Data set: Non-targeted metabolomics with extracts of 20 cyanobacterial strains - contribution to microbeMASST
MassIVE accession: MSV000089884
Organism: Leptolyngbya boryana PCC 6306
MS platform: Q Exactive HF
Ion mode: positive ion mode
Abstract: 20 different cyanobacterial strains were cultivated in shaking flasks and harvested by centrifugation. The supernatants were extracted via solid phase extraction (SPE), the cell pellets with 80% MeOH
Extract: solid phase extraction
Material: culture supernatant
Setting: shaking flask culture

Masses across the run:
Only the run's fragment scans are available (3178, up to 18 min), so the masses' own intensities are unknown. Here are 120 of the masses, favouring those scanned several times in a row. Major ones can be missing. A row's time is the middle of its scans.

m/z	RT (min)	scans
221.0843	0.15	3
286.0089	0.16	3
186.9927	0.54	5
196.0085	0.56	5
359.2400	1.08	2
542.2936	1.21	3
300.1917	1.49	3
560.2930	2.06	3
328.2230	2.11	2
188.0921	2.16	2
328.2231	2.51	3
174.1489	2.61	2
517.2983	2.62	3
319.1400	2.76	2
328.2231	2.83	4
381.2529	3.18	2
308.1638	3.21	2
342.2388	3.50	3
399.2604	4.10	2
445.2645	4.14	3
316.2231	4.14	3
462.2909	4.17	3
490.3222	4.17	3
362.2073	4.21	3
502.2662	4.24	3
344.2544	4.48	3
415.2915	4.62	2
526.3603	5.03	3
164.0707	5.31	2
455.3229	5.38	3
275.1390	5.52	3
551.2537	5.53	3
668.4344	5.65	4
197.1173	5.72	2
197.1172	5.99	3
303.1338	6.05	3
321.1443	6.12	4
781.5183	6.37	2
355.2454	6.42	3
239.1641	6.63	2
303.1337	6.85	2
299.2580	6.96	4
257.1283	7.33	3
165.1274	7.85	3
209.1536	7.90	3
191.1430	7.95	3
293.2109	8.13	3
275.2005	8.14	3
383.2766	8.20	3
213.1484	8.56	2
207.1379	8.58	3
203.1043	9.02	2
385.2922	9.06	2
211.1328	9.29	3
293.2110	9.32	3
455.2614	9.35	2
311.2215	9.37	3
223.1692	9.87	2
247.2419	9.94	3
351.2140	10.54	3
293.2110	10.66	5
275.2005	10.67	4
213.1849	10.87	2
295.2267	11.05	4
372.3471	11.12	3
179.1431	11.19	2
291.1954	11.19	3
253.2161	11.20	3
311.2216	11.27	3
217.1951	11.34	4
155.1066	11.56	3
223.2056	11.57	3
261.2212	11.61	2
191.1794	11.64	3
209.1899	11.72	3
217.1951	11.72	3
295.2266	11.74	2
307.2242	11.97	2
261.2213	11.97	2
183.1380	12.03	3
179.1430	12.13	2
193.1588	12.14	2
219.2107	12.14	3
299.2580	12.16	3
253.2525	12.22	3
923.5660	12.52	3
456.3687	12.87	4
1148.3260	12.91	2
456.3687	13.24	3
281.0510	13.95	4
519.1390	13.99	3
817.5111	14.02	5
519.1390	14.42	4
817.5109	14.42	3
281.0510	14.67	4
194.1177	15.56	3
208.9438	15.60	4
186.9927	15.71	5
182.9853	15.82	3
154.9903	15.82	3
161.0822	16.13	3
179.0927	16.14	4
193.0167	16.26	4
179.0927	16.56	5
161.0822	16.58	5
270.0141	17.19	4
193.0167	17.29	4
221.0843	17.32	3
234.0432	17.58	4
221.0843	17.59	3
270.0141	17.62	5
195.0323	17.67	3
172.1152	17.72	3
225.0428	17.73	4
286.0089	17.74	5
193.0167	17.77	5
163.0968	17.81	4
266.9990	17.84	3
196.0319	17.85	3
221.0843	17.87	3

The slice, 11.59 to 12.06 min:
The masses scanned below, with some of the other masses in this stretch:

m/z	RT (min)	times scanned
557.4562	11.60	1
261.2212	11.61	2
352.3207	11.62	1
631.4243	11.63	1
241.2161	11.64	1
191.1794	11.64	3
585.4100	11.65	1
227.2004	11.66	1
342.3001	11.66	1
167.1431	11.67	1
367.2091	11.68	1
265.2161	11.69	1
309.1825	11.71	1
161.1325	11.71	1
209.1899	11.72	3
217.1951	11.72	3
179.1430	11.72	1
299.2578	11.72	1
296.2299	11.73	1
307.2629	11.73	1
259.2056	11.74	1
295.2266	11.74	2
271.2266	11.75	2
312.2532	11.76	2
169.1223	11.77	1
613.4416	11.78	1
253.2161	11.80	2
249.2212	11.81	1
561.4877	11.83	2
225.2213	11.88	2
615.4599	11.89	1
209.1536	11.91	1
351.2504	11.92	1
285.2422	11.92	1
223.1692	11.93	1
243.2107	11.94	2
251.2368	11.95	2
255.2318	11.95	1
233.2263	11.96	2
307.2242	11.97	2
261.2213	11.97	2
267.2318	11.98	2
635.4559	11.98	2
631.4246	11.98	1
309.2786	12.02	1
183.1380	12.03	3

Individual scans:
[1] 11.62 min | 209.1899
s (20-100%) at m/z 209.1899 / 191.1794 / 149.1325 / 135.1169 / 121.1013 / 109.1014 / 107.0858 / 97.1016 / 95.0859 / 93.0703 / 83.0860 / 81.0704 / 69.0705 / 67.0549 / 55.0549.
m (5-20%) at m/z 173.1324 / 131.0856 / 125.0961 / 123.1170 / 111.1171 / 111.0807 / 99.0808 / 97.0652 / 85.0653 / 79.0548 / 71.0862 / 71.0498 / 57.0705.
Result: Ion formula C14H25O+; adduct and structure open. Estimated probability 1.00.
Assigned peaks: 209.1899: C14H25O+ precursor; 191.1794: C14H23+ (H2O lost); 149.1325: C11H17+ (C3H8O lost); 135.1169: C10H15+ (C4H10O lost); 125.0961: C8H13O+ (C6H12 lost); 123.1170: C9H15+ (C5H10O lost); 121.1013: C9H13+ (C5H12O lost); 111.1171: C8H15+ (C6H10O lost); 111.0807: C7H11O+ (C7H14 lost); 109.1014: C8H13+; 107.0858: C8H11+; 99.0808: C6H11O+; 97.1016: C7H13+; 97.0652: C6H9O+; 95.0859: C7H11+; 93.0703: C7H9+; 85.0653: C5H9O+; 83.0860: C6H11+; 81.0704: C6H9+; 79.0548: C6H7+; 71.0862: C5H11+; 71.0498: C4H7O+; 69.0705: C5H9+; 67.0549: C5H7+; 57.0705: C4H9+; 55.0549: C4H7+

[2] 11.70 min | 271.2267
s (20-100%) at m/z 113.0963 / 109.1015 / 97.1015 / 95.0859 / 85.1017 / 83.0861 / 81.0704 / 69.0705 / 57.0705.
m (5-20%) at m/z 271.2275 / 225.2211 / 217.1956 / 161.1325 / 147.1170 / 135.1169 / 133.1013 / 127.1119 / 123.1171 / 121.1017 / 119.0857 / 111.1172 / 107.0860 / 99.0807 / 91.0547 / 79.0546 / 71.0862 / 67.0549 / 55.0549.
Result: Ion C16H31O3+, likely [M+H]+ of C16H30O3; structure open. Estimated probability 0.93.
Assigned peaks: 271.2275: C16H31O3+ precursor; 225.2211: C15H29O+ (CH2O2 lost); 217.1956: C16H25+ (3 H2O lost); 147.1170: C11H15+; 135.1169: C10H15+; 133.1013: C10H13+; 127.1119: C8H15O+; 123.1171: C9H15+; 121.1017: C9H13+; 119.0857: C9H11+; 113.0963: C7H13O+; 111.1172: C8H15+; 109.1015: C8H13+; 107.0860: C8H11+; 99.0807: C6H11O+; 97.1015: C7H13+; 95.0859: C7H11+; 91.0547: C7H7+; 85.1017: C6H13+; 83.0861: C6H11+; 81.0704: C6H9+; 79.0546: C6H7+; 71.0862: C5H11+; 69.0705: C5H9+; 67.0549: C5H7+; 57.0705: C4H9+; 55.0549: C4H7+

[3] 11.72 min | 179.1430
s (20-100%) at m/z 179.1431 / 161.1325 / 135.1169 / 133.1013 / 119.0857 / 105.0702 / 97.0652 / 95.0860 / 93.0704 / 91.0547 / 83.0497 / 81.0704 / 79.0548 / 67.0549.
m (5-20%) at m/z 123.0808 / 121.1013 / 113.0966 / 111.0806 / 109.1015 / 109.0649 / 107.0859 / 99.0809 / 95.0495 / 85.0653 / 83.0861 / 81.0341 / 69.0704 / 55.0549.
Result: Ion formula C12H19O+; adduct and structure open. Estimated probability 1.00.
Assigned peaks: 179.1431: C12H19O+ precursor; 161.1325: C12H17+ (H2O lost); 135.1169: C10H15+ (C2H4O lost); 133.1013: C10H13+ (C2H6O lost); 123.0808: C8H11O+ (C4H8 lost); 121.1013: C9H13+ (C3H6O lost); 119.0857: C9H11+ (C3H8O lost); 113.0966: C7H13O+ (C5H6 lost); 111.0806: C7H11O+ (C5H8 lost); 109.1015: C8H13+ (C4H6O lost); 109.0649: C7H9O+ (C5H10 lost); 107.0859: C8H11+ (C4H8O lost); 105.0702: C8H9+ (C4H10O lost); 99.0809: C6H11O+ (C6H8 lost); 97.0652: C6H9O+ (C6H10 lost); 95.0860: C7H11+ (C5H8O lost); 95.0495: C6H7O+ (C6H12 lost); 93.0704: C7H9+ (C5H10O lost); 91.0547: C7H7+ (C5H12O lost); 85.0653: C5H9O+ (C7H10 lost); 83.0861: C6H11+ (C6H8O lost); 83.0497: C5H7O+ (C7H12 lost); 81.0704: C6H9+ (C6H10O lost); 81.0341: C5H5O+ (C7H14 lost); 79.0548: C6H7+; 69.0704: C5H9+; 67.0549: C5H7+; 55.0549: C4H7+

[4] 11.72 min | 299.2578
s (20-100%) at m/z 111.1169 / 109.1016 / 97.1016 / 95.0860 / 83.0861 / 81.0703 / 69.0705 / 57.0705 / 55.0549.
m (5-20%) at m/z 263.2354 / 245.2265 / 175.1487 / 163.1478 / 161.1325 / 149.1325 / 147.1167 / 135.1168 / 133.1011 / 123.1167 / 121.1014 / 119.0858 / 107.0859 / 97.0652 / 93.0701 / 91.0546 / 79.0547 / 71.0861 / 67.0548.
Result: Ion formula C18H35O3+; adduct and structure open. Estimated probability 1.00.
Assigned peaks: 245.2265: C18H29+ (3 H2O lost); 163.1478: C12H19+; 161.1325: C12H17+; 149.1325: C11H17+; 147.1167: C11H15+; 135.1168: C10H15+; 133.1011: C10H13+; 123.1167: C9H15+; 121.1014: C9H13+; 119.0858: C9H11+; 111.1169: C8H15+; 109.1016: C8H13+; 107.0859: C8H11+; 97.1016: C7H13+; 97.0652: C6H9O+; 95.0860: C7H11+; 93.0701: C7H9+; 91.0546: C7H7+; 83.0861: C6H11+; 81.0703: C6H9+; 79.0547: C6H7+; 71.0861: C5H11+; 69.0705: C5H9+; 67.0548: C5H7+; 57.0705: C4H9+; 55.0549: C4H7+

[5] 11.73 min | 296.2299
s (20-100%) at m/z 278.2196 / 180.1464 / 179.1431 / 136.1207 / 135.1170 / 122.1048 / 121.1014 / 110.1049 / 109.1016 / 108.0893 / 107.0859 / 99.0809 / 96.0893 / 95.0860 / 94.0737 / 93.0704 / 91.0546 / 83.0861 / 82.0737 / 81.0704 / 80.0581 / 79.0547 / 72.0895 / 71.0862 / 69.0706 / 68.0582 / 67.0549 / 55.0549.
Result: Tentatively the lipid FA 18:3;O (C18H30O3, [M+H]+). The selected precursor is its M+1 isotope peak. Estimated probability 0.52.

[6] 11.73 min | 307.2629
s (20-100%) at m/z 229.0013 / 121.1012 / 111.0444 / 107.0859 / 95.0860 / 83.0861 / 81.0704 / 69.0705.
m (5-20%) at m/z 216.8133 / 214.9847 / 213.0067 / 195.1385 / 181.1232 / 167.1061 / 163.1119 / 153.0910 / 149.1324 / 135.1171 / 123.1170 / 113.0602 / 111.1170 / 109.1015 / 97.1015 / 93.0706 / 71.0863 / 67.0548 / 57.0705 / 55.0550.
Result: Ion formula C20H35O2+; adduct and structure open. Estimated probability 1.00.
Assigned peaks: 195.1385: C12H19O2+; 181.1232: C11H17O2+; 163.1119: C11H15O+; 153.0910: C9H13O2+; 149.1324: C11H17+; 135.1171: C10H15+; 123.1170: C9H15+; 121.1012: C9H13+; 113.0602: C6H9O2+; 111.1170: C8H15+; 111.0444: C6H7O2+; 109.1015: C8H13+; 107.0859: C8H11+; 97.1015: C7H13+; 95.0860: C7H11+; 93.0706: C7H9+; 83.0861: C6H11+; 81.0704: C6H9+; 71.0863: C5H11+; 69.0705: C5H9+; 67.0548: C5H7+; 57.0705: C4H9+; 55.0550: C4H7+

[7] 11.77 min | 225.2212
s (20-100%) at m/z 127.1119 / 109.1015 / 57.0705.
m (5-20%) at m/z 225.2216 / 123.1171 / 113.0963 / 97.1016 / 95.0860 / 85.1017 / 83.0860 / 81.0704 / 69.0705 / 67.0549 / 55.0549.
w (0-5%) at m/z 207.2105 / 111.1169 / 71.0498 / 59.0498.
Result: Ion formula C15H29O+; adduct and structure open. Estimated probability 0.99.
Assigned peaks: 225.2216: C15H29O+ precursor; 127.1119: C8H15O+ (C7H14 lost); 123.1171: C9H15+; 113.0963: C7H13O+; 109.1015: C8H13+; 97.1016: C7H13+; 95.0860: C7H11+; 85.1017: C6H13+; 83.0860: C6H11+; 81.0704: C6H9+; 69.0705: C5H9+; 67.0549: C5H7+; 57.0705: C4H9+; 55.0549: C4H7+

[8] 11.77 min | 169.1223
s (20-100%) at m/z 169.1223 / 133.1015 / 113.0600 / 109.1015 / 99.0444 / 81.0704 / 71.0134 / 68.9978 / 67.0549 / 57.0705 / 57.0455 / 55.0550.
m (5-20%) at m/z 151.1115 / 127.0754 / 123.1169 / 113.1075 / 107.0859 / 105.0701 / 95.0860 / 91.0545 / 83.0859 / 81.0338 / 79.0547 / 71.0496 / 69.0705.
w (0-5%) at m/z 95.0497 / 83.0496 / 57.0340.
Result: Ion formula C10H17O2+; adduct and structure open. Estimated probability 1.00.
Assigned peaks: 169.1223: C10H17O2+ precursor; 151.1115: C10H15O+ (H2O lost); 133.1015: C10H13+ (2 H2O lost); 127.0754: C7H11O2+ (C3H6 lost); 123.1169: C9H15+ (CH2O2 lost); 113.0600: C6H9O2+ (C4H8 lost); 109.1015: C8H13+ (C2H4O2 lost); 107.0859: C8H11+ (C2H6O2 lost); 105.0701: C8H9+; 99.0444: C5H7O2+ (C5H10 lost); 95.0860: C7H11+ (C3H6O2 lost); 95.0497: C6H7O+ (C4H10O lost); 91.0545: C7H7+; 83.0859: C6H11+ (C4H6O2 lost); 83.0496: C5H7O+ (C5H10O lost); 81.0704: C6H9+ (C4H8O2 lost); 81.0338: C5H5O+ (C5H12O lost); 79.0547: C6H7+ (C4H10O2 lost); 71.0496: C4H7O+ (C6H10O lost); 71.0134: C3H3O2+ (C7H14 lost); 69.0705: C5H9+; 68.9978: C3HO2+; 67.0549: C5H7+; 57.0705: C4H9+; 57.0340: C3H5O+; 55.0550: C4H7+

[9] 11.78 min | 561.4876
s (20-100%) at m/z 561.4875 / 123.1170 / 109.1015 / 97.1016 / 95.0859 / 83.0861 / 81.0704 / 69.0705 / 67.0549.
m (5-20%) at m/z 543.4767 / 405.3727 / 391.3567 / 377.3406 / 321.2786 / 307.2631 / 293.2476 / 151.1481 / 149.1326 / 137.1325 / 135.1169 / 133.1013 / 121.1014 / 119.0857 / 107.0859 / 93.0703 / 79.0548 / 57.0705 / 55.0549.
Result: Ion formula C36H65O4+; adduct and structure open. Estimated probability 1.00.
Assigned peaks: 561.4875: C36H65O4+ precursor; 307.2631: C20H35O2+; 293.2476: C19H33O2+; 151.1481: C11H19+; 149.1326: C11H17+; 137.1325: C10H17+; 135.1169: C10H15+; 133.1013: C10H13+; 123.1170: C9H15+; 121.1014: C9H13+; 119.0857: C9H11+; 109.1015: C8H13+; 107.0859: C8H11+; 97.1016: C7H13+; 95.0859: C7H11+; 93.0703: C7H9+; 83.0861: C6H11+; 81.0704: C6H9+; 79.0548: C6H7+; 69.0705: C5H9+; 67.0549: C5H7+; 57.0705: C4H9+; 55.0549: C4H7+

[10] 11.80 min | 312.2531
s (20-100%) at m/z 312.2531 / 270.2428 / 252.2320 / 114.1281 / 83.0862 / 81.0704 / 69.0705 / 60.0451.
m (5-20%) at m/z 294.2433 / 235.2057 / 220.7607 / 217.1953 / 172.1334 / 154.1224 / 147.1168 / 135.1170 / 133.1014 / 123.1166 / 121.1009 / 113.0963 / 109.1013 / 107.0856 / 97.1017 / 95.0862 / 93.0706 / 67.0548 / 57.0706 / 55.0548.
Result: Ion formula C18H34NO3+; adduct and structure open. Estimated probability 0.99.
Assigned peaks: 312.2531: C18H34NO3+ precursor; 294.2433: C18H32NO2+ (H2O lost); 270.2428: C16H32NO2+ (C2H2O lost); 252.2320: C16H30NO+ (C2H4O2 lost); 235.2057: C16H27O+ (C2H7NO2 lost); 217.1953: C16H25+; 172.1334: C9H18NO2+; 154.1224: C9H16NO+; 147.1168: C11H15+; 135.1170: C10H15+; 133.1014: C10H13+; 123.1166: C9H15+; 121.1009: C9H13+; 114.1281: C7H16N+; 113.0963: C7H13O+; 109.1013: C8H13+; 107.0856: C8H11+; 97.1017: C7H13+; 95.0862: C7H11+; 93.0706: C7H9+; 83.0862: C6H11+; 81.0704: C6H9+; 69.0705: C5H9+; 67.0548: C5H7+; 60.0451: C2H6NO+; 57.0706: C4H9+; 55.0548: C4H7+

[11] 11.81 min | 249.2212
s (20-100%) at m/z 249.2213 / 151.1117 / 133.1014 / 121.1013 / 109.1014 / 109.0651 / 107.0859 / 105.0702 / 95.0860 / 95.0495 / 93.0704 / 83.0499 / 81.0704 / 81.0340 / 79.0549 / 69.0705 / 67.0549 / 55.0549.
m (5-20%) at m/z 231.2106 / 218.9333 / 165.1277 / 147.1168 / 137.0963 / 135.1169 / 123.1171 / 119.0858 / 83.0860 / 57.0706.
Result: Ion formula C17H29O+; adduct and structure open. Estimated probability 1.00.
Assigned peaks: 249.2213: C17H29O+ precursor; 231.2106: C17H27+ (H2O lost); 165.1277: C11H17O+ (C6H12 lost); 151.1117: C10H15O+ (C7H14 lost); 147.1168: C11H15+; 137.0963: C9H13O+; 135.1169: C10H15+; 133.1014: C10H13+; 123.1171: C9H15+; 121.1013: C9H13+; 119.0858: C9H11+; 109.1014: C8H13+; 109.0651: C7H9O+; 107.0859: C8H11+; 105.0702: C8H9+; 95.0860: C7H11+; 95.0495: C6H7O+; 93.0704: C7H9+; 83.0860: C6H11+; 83.0499: C5H7O+; 81.0704: C6H9+; 81.0340: C5H5O+; 79.0549: C6H7+; 69.0705: C5H9+; 67.0549: C5H7+; 57.0706: C4H9+; 55.0549: C4H7+

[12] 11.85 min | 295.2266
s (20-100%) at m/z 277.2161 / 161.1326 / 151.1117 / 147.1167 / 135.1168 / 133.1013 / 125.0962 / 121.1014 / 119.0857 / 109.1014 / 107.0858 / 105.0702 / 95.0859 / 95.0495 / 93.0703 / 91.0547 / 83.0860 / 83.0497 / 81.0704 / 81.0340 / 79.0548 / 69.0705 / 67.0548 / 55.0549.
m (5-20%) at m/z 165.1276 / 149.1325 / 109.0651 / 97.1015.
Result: Tentatively the lipid FA 18:3;O (C18H30O3, [M+H]+). Estimated probability 0.56.
Assigned peaks: 277.2161: C18H29O2+ (H2O lost); 165.1276: C11H17O+; 161.1326: C12H17+; 151.1117: C10H15O+; 149.1325: C11H17+; 147.1167: C11H15+; 135.1168: C10H15+; 133.1013: C10H13+; 125.0962: C8H13O+; 121.1014: C9H13+; 119.0857: C9H11+; 109.1014: C8H13+; 109.0651: C7H9O+; 107.0858: C8H11+; 105.0702: C8H9+; 97.1015: C7H13+; 95.0859: C7H11+; 95.0495: C6H7O+; 93.0703: C7H9+; 91.0547: C7H7+; 83.0860: C6H11+; 83.0497: C5H7O+; 81.0704: C6H9+; 81.0340: C5H5O+; 79.0548: C6H7+; 69.0705: C5H9+; 67.0548: C5H7+; 55.0549: C4H7+

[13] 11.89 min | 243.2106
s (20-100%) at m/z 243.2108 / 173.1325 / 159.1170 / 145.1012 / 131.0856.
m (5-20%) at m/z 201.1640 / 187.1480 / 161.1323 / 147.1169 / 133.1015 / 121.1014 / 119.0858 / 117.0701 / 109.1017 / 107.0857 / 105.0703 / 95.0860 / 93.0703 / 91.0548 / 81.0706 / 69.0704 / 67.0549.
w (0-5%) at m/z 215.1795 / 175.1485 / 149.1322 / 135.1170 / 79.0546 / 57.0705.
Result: Ion formula C18H27+; adduct and structure open. Estimated probability 1.00.
Assigned peaks: 243.2108: C18H27+ precursor; 215.1795: C16H23+ (C2H4 lost); 201.1640: C15H21+ (C3H6 lost); 187.1480: C14H19+ (C4H8 lost); 175.1485: C13H19+ (C5H8 lost); 173.1325: C13H17+ (C5H10 lost); 161.1323: C12H17+ (C6H10 lost); 159.1170: C12H15+ (C6H12 lost); 149.1322: C11H17+ (C7H10 lost); 147.1169: C11H15+ (C7H12 lost); 145.1012: C11H13+ (C7H14 lost); 135.1170: C10H15+; 133.1015: C10H13+; 131.0856: C10H11+; 121.1014: C9H13+; 119.0858: C9H11+; 117.0701: C9H9+; 109.1017: C8H13+; 107.0857: C8H11+; 105.0703: C8H9+; 95.0860: C7H11+; 93.0703: C7H9+; 91.0548: C7H7+; 81.0706: C6H9+; 79.0546: C6H7+; 69.0704: C5H9+; 67.0549: C5H7+; 57.0705: C4H9+
Candidates for C18H28O [M+H-H2O]+, with the chance of each: CCC=CCC=CCC=CC=CC(O)CC=CCC (in silico) 0.04; CCC=CCC=CC=CC(O)CC=CCC=CCC (in silico) 0.03; CCC=CCC=CCC=CCC=CC=CC(O)CC (in silico) 0.03; not listed 0.90

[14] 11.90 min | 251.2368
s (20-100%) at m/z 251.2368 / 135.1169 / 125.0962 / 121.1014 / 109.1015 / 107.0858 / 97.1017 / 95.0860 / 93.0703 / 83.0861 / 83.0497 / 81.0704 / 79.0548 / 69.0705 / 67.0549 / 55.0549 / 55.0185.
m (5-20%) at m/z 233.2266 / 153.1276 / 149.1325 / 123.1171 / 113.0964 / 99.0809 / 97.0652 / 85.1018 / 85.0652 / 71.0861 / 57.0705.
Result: Ion formula C17H31O+; adduct and structure open. Estimated probability 1.00.
Assigned peaks: 251.2368: C17H31O+ precursor; 233.2266: C17H29+ (H2O lost); 153.1276: C10H17O+ (C7H14 lost); 149.1325: C11H17+; 135.1169: C10H15+; 125.0962: C8H13O+; 123.1171: C9H15+; 121.1014: C9H13+; 113.0964: C7H13O+; 109.1015: C8H13+; 107.0858: C8H11+; 99.0809: C6H11O+; 97.1017: C7H13+; 97.0652: C6H9O+; 95.0860: C7H11+; 93.0703: C7H9+; 85.1018: C6H13+; 85.0652: C5H9O+; 83.0861: C6H11+; 83.0497: C5H7O+; 81.0704: C6H9+; 79.0548: C6H7+; 71.0861: C5H11+; 69.0705: C5H9+; 67.0549: C5H7+; 57.0705: C4H9+; 55.0549: C4H7+; 55.0185: C3H3O+

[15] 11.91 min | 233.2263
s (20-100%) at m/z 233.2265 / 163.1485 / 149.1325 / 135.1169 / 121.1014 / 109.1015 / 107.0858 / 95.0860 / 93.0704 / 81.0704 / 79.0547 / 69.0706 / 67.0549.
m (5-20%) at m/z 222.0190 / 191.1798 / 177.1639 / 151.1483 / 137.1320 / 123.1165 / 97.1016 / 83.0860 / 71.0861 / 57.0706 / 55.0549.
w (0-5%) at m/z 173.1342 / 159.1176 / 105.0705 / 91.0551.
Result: Ion formula C17H29+; adduct and structure open. Estimated probability 1.00.
Assigned peaks: 233.2265: C17H29+ precursor; 191.1798: C14H23+ (C3H6 lost); 177.1639: C13H21+ (C4H8 lost); 163.1485: C12H19+ (C5H10 lost); 151.1483: C11H19+ (C6H10 lost); 149.1325: C11H17+ (C6H12 lost); 137.1320: C10H17+ (C7H12 lost); 135.1169: C10H15+ (C7H14 lost); 123.1165: C9H15+; 121.1014: C9H13+; 109.1015: C8H13+; 107.0858: C8H11+; 105.0705: C8H9+; 97.1016: C7H13+; 95.0860: C7H11+; 93.0704: C7H9+; 91.0551: C7H7+; 83.0860: C6H11+; 81.0704: C6H9+; 79.0547: C6H7+; 71.0861: C5H11+; 69.0706: C5H9+; 67.0549: C5H7+; 57.0706: C4H9+; 55.0549: C4H7+

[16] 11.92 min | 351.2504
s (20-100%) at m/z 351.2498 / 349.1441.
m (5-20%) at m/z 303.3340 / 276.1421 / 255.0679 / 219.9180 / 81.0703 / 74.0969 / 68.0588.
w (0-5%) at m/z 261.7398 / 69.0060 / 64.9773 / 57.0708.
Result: Ion formula probably C19H36NaO4+. This ion alone may not settle the call.

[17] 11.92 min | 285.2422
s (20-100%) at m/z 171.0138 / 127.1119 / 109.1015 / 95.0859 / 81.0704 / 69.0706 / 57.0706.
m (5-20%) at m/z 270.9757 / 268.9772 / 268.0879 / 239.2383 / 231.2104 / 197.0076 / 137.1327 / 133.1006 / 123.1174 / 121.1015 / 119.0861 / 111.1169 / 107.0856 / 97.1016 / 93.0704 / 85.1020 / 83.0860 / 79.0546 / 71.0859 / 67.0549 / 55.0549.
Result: Ion formula C17H33O3+; adduct and structure open. Estimated probability 1.00.
Assigned peaks: 239.2383: C16H31O+ (CH2O2 lost); 231.2104: C17H27+ (3 H2O lost); 137.1327: C10H17+; 127.1119: C8H15O+; 123.1174: C9H15+; 121.1015: C9H13+; 119.0861: C9H11+; 111.1169: C8H15+; 109.1015: C8H13+; 107.0856: C8H11+; 97.1016: C7H13+; 95.0859: C7H11+; 93.0704: C7H9+; 85.1020: C6H13+; 83.0860: C6H11+; 81.0704: C6H9+; 79.0546: C6H7+; 71.0859: C5H11+; 69.0706: C5H9+; 67.0549: C5H7+; 57.0706: C4H9+; 55.0549: C4H7+

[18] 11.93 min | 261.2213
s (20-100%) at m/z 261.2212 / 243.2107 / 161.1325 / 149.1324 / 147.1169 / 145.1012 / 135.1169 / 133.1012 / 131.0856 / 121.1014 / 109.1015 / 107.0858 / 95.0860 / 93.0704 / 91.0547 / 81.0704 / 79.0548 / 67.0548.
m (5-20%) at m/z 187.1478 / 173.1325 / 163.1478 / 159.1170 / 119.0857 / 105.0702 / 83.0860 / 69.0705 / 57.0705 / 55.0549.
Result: Ion formula C18H29O+; adduct and structure open. Estimated probability 1.00.
Assigned peaks: 261.2212: C18H29O+ precursor; 243.2107: C18H27+ (H2O lost); 187.1478: C14H19+ (C4H10O lost); 173.1325: C13H17+ (C5H12O lost); 163.1478: C12H19+ (C6H10O lost); 161.1325: C12H17+; 159.1170: C12H15+; 149.1324: C11H17+; 147.1169: C11H15+; 145.1012: C11H13+; 135.1169: C10H15+; 133.1012: C10H13+; 131.0856: C10H11+; 121.1014: C9H13+; 119.0857: C9H11+; 109.1015: C8H13+; 107.0858: C8H11+; 105.0702: C8H9+; 95.0860: C7H11+; 93.0704: C7H9+; 91.0547: C7H7+; 83.0860: C6H11+; 81.0704: C6H9+; 79.0548: C6H7+; 69.0705: C5H9+; 67.0548: C5H7+; 57.0705: C4H9+; 55.0549: C4H7+

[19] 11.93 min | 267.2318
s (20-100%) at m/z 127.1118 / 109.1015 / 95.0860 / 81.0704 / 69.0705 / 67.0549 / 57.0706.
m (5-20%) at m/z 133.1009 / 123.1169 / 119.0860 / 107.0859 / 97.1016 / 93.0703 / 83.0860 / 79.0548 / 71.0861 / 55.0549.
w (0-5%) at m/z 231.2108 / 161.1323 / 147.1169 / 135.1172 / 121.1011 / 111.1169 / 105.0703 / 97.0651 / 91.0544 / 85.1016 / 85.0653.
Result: Ion formula C17H31O2+; adduct and structure open. Estimated probability 1.00.
Assigned peaks: 133.1009: C10H13+; 127.1118: C8H15O+; 123.1169: C9H15+; 121.1011: C9H13+; 119.0860: C9H11+; 109.1015: C8H13+; 107.0859: C8H11+; 105.0703: C8H9+; 97.1016: C7H13+; 95.0860: C7H11+; 93.0703: C7H9+; 85.1016: C6H13+; 83.0860: C6H11+; 81.0704: C6H9+; 79.0548: C6H7+; 71.0861: C5H11+; 69.0705: C5H9+; 67.0549: C5H7+; 57.0706: C4H9+; 55.0549: C4H7+
Candidates for C17H32O3 [M+H-H2O]+, with the chance of each: 10-oxoheptadecanoic acid, CCCCCCCC(=O)CCCCCCCCC(=O)O (in silico) 0.13; 13-oxoheptadecanoic acid, CCCCC(=O)CCCCCCCCCCCC(=O)O 0.04; not listed 0.83

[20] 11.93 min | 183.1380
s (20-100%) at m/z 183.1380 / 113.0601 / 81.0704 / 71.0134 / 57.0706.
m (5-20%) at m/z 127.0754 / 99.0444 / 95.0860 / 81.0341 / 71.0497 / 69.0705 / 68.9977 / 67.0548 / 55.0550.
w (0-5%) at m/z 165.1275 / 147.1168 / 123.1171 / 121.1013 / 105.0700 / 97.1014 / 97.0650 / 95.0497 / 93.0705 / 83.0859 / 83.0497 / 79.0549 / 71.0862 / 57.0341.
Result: Ion formula C11H19O2+; adduct and structure open. Estimated probability 1.00.
Assigned peaks: 183.1380: C11H19O2+ precursor; 127.0754: C7H11O2+ (C4H8 lost); 113.0601: C6H9O2+ (C5H10 lost); 99.0444: C5H7O2+ (C6H12 lost); 97.1014: C7H13+ (C4H6O2 lost); 97.0650: C6H9O+ (C5H10O lost); 95.0860: C7H11+ (C4H8O2 lost); 95.0497: C6H7O+ (C5H12O lost); 93.0705: C7H9+ (C4H10O2 lost); 83.0497: C5H7O+; 81.0704: C6H9+; 81.0341: C5H5O+; 79.0549: C6H7+; 71.0862: C5H11+; 71.0497: C4H7O+; 71.0134: C3H3O2+; 69.0705: C5H9+; 68.9977: C3HO2+; 67.0548: C5H7+; 57.0706: C4H9+; 57.0341: C3H5O+; 55.0550: C4H7+

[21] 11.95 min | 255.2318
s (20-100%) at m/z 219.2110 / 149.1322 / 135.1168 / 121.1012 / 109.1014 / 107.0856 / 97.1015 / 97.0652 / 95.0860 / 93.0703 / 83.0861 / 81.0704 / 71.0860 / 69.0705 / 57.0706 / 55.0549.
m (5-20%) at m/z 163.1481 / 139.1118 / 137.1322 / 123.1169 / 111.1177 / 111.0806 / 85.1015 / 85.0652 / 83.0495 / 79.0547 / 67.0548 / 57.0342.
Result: Ion formula C16H31O2+; adduct and structure open. Estimated probability 1.00.
Assigned peaks: 219.2110: C16H27+ (2 H2O lost); 139.1118: C9H15O+; 137.1322: C10H17+; 135.1168: C10H15+; 123.1169: C9H15+; 121.1012: C9H13+; 111.1177: C8H15+; 111.0806: C7H11O+; 109.1014: C8H13+; 107.0856: C8H11+; 97.1015: C7H13+; 97.0652: C6H9O+; 95.0860: C7H11+; 93.0703: C7H9+; 85.1015: C6H13+; 85.0652: C5H9O+; 83.0861: C6H11+; 83.0495: C5H7O+; 81.0704: C6H9+; 79.0547: C6H7+; 71.0860: C5H11+; 69.0705: C5H9+; 67.0548: C5H7+; 57.0706: C4H9+; 57.0342: C3H5O+; 55.0549: C4H7+

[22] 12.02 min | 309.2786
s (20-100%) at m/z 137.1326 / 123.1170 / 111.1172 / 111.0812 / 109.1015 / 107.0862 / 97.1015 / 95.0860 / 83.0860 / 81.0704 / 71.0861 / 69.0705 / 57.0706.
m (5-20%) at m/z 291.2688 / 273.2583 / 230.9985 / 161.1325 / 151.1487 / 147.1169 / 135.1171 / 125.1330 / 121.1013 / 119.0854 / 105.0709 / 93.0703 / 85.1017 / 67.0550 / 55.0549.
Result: Ion formula C20H37O2+; adduct and structure open. Estimated probability 1.00.
Assigned peaks: 291.2688: C20H35O+ (H2O lost); 273.2583: C20H33+ (2 H2O lost); 161.1325: C12H17+; 151.1487: C11H19+; 147.1169: C11H15+; 137.1326: C10H17+; 135.1171: C10H15+; 125.1330: C9H17+; 123.1170: C9H15+; 121.1013: C9H13+; 119.0854: C9H11+; 111.1172: C8H15+; 111.0812: C7H11O+; 109.1015: C8H13+; 107.0862: C8H11+; 105.0709: C8H9+; 97.1015: C7H13+; 95.0860: C7H11+; 93.0703: C7H9+; 85.1017: C6H13+; 83.0860: C6H11+; 81.0704: C6H9+; 71.0861: C5H11+; 69.0705: C5H9+; 67.0550: C5H7+; 57.0706: C4H9+; 55.0549: C4H7+

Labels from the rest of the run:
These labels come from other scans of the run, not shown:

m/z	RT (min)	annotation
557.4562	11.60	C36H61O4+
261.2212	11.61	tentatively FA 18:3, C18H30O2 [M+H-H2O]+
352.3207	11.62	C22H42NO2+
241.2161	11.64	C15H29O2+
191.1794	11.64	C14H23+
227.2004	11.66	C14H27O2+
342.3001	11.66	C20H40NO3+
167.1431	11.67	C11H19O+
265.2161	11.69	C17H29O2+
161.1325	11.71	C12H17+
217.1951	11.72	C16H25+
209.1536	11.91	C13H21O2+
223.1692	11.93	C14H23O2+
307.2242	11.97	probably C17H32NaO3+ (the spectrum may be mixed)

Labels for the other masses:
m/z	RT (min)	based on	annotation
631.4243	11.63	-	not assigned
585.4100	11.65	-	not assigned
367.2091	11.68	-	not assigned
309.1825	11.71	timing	probably [M+K]+ of the molecule that gives 271.2266 (C16H30O3)
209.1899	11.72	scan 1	C14H25O+
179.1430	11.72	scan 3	C12H19O+
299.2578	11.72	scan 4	C18H35O3+
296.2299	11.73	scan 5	perhaps an isotope peak of C18H31O3+
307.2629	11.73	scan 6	C20H35O2+
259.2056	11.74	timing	probably [M+H-2H2O]+ of the molecule that gives 295.2266 (tentatively FA 18:3;O)
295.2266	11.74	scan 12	tentatively FA 18:3;O, C18H30O3 [M+H]+
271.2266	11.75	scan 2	probably C16H30O3 [M+H]+
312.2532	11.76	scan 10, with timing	probably [M+NH4]+ of the molecule that gives 295.2266 (tentatively FA 18:3;O)
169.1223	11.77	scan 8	C10H17O2+
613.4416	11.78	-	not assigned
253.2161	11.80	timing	probably [M+H-H2O]+ of the molecule that gives 271.2266 (C16H30O3)
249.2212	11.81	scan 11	C17H29O+
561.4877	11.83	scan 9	C36H65O4+
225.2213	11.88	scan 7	C15H29O+
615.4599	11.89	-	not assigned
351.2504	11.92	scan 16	tentatively C19H36NaO4+
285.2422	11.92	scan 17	C17H33O3+
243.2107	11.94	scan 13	C18H27+
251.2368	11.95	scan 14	C17H31O+
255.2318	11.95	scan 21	C16H31O2+
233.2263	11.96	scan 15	C17H29+
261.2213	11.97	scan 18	C18H29O+
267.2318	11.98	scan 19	C17H31O2+
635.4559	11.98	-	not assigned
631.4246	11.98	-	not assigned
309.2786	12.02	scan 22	C20H37O2+
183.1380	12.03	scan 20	C11H19O2+

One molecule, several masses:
- At 11.74 min, 3 masses probably come from one molecule, tentatively FA 18:3;O (C18H30O3): 295.2266 [M+H]+, 312.2532 [M+NH4]+ and 259.2056 [M+H-2H2O]+.
- At 11.75 min, 3 masses probably come from one molecule, C16H30O3: 271.2266 [M+H]+, 309.1825 [M+K]+ and 253.2161 [M+H-H2O]+.